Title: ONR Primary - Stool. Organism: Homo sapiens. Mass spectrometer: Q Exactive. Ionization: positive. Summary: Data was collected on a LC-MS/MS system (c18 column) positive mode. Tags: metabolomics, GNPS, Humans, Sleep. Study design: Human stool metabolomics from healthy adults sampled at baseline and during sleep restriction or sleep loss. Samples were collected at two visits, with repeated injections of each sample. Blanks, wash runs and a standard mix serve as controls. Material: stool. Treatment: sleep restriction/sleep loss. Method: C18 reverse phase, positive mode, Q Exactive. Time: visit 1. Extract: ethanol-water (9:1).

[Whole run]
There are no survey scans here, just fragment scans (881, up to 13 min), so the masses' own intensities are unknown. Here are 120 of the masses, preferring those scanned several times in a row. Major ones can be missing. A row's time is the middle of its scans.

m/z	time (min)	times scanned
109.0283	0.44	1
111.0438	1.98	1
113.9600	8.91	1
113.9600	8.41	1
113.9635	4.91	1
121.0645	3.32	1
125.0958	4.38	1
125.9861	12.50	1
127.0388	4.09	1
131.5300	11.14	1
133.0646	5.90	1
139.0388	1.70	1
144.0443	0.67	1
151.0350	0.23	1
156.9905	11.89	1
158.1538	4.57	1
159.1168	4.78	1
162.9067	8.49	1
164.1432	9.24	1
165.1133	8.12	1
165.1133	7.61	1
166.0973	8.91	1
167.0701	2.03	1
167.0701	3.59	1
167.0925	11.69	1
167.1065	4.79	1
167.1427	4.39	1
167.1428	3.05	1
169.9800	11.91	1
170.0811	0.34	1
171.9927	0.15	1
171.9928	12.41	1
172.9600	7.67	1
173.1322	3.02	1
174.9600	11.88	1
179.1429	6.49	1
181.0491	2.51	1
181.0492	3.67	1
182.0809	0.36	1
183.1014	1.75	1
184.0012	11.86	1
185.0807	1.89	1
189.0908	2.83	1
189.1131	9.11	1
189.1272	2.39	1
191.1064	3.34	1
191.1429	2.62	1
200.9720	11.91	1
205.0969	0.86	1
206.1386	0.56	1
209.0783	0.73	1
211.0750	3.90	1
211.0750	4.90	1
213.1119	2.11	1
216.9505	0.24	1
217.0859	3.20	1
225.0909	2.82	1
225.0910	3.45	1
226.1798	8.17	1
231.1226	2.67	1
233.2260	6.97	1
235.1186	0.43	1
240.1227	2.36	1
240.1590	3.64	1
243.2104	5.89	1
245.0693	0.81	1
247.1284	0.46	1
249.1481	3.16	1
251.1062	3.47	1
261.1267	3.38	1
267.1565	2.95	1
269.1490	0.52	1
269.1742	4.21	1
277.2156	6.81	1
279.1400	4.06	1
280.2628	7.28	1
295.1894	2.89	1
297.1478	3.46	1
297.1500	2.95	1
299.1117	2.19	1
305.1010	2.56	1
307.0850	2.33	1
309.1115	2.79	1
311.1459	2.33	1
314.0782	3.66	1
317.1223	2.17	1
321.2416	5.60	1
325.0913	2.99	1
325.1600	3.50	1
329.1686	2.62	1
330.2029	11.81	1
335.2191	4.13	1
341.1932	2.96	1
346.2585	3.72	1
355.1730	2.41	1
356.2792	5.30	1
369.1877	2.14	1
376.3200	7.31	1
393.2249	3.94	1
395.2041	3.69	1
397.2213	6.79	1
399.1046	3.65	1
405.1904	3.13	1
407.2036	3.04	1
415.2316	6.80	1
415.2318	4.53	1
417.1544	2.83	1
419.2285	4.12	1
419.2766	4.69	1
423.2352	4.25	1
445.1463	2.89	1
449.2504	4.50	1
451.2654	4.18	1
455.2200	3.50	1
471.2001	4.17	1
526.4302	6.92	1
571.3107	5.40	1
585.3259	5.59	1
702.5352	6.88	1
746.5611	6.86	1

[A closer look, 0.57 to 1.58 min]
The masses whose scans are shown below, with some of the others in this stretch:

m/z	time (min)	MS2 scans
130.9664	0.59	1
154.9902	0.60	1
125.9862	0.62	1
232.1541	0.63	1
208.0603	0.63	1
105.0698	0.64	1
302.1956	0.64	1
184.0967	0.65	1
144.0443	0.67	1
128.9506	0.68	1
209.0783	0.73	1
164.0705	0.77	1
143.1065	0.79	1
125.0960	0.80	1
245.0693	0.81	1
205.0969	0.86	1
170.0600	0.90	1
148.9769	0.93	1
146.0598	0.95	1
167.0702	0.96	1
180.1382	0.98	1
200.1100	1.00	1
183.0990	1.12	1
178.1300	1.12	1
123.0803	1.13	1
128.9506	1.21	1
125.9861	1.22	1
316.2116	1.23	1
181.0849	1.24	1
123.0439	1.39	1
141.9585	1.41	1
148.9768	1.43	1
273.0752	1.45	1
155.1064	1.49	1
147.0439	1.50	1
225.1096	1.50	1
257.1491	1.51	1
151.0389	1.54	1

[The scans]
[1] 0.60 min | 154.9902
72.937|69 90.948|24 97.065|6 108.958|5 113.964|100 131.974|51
Likely inorganic or metal-containing ion. (p = 0.80)

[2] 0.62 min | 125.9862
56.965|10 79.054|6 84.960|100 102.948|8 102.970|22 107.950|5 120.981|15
Reads as calcium adduct ion (CaC3H4NO2+). (p = 0.65)

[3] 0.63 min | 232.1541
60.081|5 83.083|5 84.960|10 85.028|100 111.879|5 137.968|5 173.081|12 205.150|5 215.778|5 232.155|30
CAR 4:0, C11H21NO4, [M+H]+; acylcarnitine by its class-specific fragments.
Peak assignments:
- m/z 232.155 precursor
- m/z 173.081 C8H13O4+
- m/z 85.028 C4H5O2+
- m/z 60.081 C3H10N+

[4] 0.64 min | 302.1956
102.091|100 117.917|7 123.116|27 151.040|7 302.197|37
The ion is C15H28NO5+. (p = 0.97).
Structure candidates for C15H27NO5 [M+H]+, most likely first:
- CC1(C)CC(OC(=O)CCC(=O)O)CC(C)(C)N1CCO (0.24)
- CCON1C(C)(C)CC(OC(=O)CCC(=O)O)CC1(C)C (0.06)
- none of these (0.70)
Peak assignments:
- m/z 302.197 precursor
- m/z 151.040 C8H7O3+
- m/z 123.116 C9H15+
- m/z 102.091 C5H12NO+

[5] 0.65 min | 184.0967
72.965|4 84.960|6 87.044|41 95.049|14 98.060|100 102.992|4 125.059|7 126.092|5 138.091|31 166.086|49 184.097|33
The ion is C9H14NO3+. (p = 1.00).
Structure candidates, most likely first:
- 4-(4-oxopentanoylamino)butanoic acid, CC(=O)CCC(=O)NCCCC(=O)O as [M+H-H2O]+ (0.31)
- 4-(pent-4-ynoylamino)butanoic acid, C#CCCC(=O)NCCCC(=O)O as [M+H]+ (0.06)
- none of these (0.63)
Peak assignments:
- m/z 184.097 precursor
- m/z 166.086 C9H12NO2+
- m/z 138.091 C8H12NO+
- m/z 126.092 C7H12NO+
- m/z 125.059 C7H9O2+
- m/z 98.060 C5H8NO+
- m/z 95.049 C6H7O+
- m/z 87.044 C4H7O2+

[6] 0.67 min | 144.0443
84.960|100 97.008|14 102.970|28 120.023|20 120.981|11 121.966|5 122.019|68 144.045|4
Best ion formula, uncertain: C9H6NO+. A better scan would help confirm this. Much of the strong signal is not assigned to this ion.

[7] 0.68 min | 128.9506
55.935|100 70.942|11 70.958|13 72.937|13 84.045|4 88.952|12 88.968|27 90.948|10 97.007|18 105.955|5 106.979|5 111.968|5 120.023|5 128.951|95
Likely inorganic or metal-containing ion. (p = 0.80)

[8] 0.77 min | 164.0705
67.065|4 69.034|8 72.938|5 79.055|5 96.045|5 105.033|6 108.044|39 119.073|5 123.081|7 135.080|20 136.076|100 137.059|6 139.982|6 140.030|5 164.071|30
The ion is C9H10NO2+. (p = 0.99).
Structure candidates for C9H11NO3 [M+H-H2O]+, most likely first:
- 4-(2-methylidene-5-oxopyrrol-1-yl)butanoic acid, C=C1C=CC(=O)N1CCCC(=O)O (0.18)
- 4-(2-Formyl-1H-pyrrol-1-yl)butanoic acid, O=Cc1cccn1CCCC(=O)O (0.04)
- none of these (0.78)
Peak assignments:
- m/z 164.071 precursor
- m/z 137.059 C8H9O2+
- m/z 136.076 C8H10NO+
- m/z 108.044 C6H6NO+
- m/z 105.033 C7H5O+
- m/z 96.045 C5H6NO+
- m/z 79.055 C6H7+
- m/z 69.034 C4H5O+

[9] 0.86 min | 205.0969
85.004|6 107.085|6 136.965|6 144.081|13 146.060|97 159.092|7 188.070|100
[M+H]+ of C11H12N2O2, probably Tryptophan, NC(Cc1c[nH]c2ccccc12)C(=O)O. (p = 0.82). Class: Indoles and derivatives.
Structure candidates for C11H12N2O2 [M+H]+, most likely first:
- Tryptophan, NC(Cc1c[nH]c2ccccc12)C(=O)O (0.82)
- none of these (0.18)
Peak assignments:
- m/z 188.070 C11H10NO2+
- m/z 159.092 C10H11N2+ tryptophan immonium
- m/z 146.060 C9H8NO+
- m/z 144.081 C10H10N+
- m/z 107.085 C8H11+
- m/z 85.004 C2HN2O2+

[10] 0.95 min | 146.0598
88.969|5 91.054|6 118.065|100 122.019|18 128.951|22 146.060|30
The ion is C9H8NO+. (p = 1.00). Class: Indoles and derivatives.
Peak assignments:
- m/z 146.060 precursor
- m/z 118.065 C8H8N+
- m/z 91.054 C7H7+

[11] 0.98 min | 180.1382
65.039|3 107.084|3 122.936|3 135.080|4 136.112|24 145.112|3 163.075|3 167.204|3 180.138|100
The ion is C11H18NO+. A better scan would help confirm this. (p = 0.97).
Peak assignments:
- m/z 180.138 precursor
- m/z 136.112 C9H14N+
- m/z 135.080 C9H11O+
- m/z 65.039 C5H5+

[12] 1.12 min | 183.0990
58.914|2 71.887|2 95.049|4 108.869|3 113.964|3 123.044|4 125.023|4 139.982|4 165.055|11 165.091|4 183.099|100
Small ions: 123.044 C7H7O2+. Formula: undetermined. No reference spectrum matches.

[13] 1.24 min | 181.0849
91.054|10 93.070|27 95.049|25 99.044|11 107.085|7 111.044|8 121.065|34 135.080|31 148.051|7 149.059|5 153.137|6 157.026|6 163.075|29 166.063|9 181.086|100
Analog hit: Vanylglycol | COc1cc(C(O)CO)ccc1O | [M+H-H2O]+ | delta +14.0157 | +CH2. Ion formula C10H13O3+. The scaffold is a hypothesis.
Peak assignments:
- m/z 181.086 precursor
- m/z 163.075 C10H11O2+
- m/z 149.059 C9H9O2+
- m/z 148.051 C9H8O2+•
- m/z 135.080 C9H11O+
- m/z 121.065 C8H9O+
- m/z 111.044 C6H7O2+
- m/z 95.049 C6H7O+
- m/z 93.070 C7H9+
- m/z 91.054 C7H7+

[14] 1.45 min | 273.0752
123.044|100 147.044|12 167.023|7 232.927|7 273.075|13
The ion is C15H13O5+. (p = 0.93).
Structure candidates, most likely first:
- 3-Hydroxyphloretin, O=C(CCc1ccc(O)c(O)c1)c1c(O)cc(O)cc1O as [M+H-H2O]+ (0.13)
- Oc1ccc2c(c1)OC2CC1Oc2cc(O)cc(O)c21 as [M+H]+ (0.08)
- 3-(1,3-benzodioxol-5-yl)-1,3-dihydro-2-benzofuran-4,6-diol, Oc1cc(O)c2c(c1)COC2c1ccc2c(c1)OCO2 as [M+H]+ (0.07)
- none of these (0.72)
Peak assignments:
- m/z 273.075 precursor
- m/z 147.044 C9H7O2+
- m/z 123.044 C7H7O2+

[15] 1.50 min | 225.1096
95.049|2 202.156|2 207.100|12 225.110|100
The ion is C10H18NaO4+. (p = 0.95).
Peak assignments:
- m/z 225.110 precursor
- m/z 207.100 C10H16NaO3+
- m/z 95.049 C6H7O+

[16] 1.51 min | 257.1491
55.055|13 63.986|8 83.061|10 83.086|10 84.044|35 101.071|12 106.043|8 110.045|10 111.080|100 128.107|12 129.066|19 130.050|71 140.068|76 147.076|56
The ion is C12H21N2O4+. (p = 1.00).
Peak assignments:
- m/z 147.076 C5H11N2O3+
- m/z 130.050 C5H8NO3+
- m/z 129.066 C5H9N2O2+
- m/z 128.107 C7H14NO+
- m/z 111.080 C7H11O+
- m/z 110.045 C2H8NO4+
- m/z 101.071 C4H9N2O+
- m/z 84.044 C4H6NO+
- m/z 83.086 C6H11+
- m/z 83.061 C4H7N2+
- m/z 55.055 C4H7+

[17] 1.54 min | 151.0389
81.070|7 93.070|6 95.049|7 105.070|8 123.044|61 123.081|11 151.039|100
The ion is C8H7O3+. (p = 1.00).
Structure candidates, most likely first:
- 2,6-bis(hydroxymethyl)cyclohexa-2,5-diene-1,4-dione, O=C1C=C(CO)C(=O)C(CO)=C1 as [M+H-H2O]+ (0.07)
- 4-methyl-3,6-dioxocyclohexa-1,4-diene-1-carbaldehyde, CC1=CC(=O)C(C=O)=CC1=O as [M+H]+ (0.04)
- 3,5-dihydroxy-4,6-dimethylcyclohexa-3,5-diene-1,2-dione, CC1=C(O)C(=O)C(=O)C(C)=C1O as [M+H-H2O]+ (0.03)
- none of these (0.86)
Peak assignments:
- m/z 151.039 precursor
- m/z 123.044 C7H7O2+
- m/z 95.049 C6H7O+

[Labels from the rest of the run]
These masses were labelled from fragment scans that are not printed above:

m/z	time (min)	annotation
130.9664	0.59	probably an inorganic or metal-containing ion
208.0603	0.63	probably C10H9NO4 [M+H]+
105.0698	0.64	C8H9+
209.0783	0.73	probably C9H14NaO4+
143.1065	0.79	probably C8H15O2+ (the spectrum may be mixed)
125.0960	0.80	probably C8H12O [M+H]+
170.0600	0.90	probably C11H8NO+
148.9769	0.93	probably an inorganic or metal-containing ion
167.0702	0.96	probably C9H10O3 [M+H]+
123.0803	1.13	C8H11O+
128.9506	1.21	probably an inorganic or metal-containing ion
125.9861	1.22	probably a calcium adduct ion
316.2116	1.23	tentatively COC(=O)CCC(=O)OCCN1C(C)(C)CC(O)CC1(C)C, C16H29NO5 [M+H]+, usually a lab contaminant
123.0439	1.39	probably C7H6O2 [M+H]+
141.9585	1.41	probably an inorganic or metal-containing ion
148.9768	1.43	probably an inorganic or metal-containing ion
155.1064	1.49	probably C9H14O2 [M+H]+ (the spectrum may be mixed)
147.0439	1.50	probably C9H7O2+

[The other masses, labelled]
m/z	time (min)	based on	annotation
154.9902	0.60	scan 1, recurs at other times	probably an inorganic or metal-containing ion (perhaps background, or a peak's tail)
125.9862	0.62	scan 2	probably a calcium adduct ion
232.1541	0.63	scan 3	CAR 4:0, C11H21NO4 [M+H]+
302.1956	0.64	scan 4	C15H28NO5+
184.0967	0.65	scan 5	C9H14NO3+
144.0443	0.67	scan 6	tentatively C9H6NO+ (the spectrum may be mixed)
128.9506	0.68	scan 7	probably an inorganic or metal-containing ion
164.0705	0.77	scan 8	C9H10NO2+
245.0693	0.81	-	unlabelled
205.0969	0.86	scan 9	likely Tryptophan, C11H12N2O2 [M+H]+
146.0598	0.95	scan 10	C9H8NO+
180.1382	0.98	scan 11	probably C11H18NO+
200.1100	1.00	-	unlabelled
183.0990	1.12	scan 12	unlabelled
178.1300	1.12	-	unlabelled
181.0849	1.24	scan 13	C10H13O3+
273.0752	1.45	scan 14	C15H13O5+
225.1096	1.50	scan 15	C10H18NaO4+
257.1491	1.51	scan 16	C12H21N2O4+
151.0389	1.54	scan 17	C8H7O3+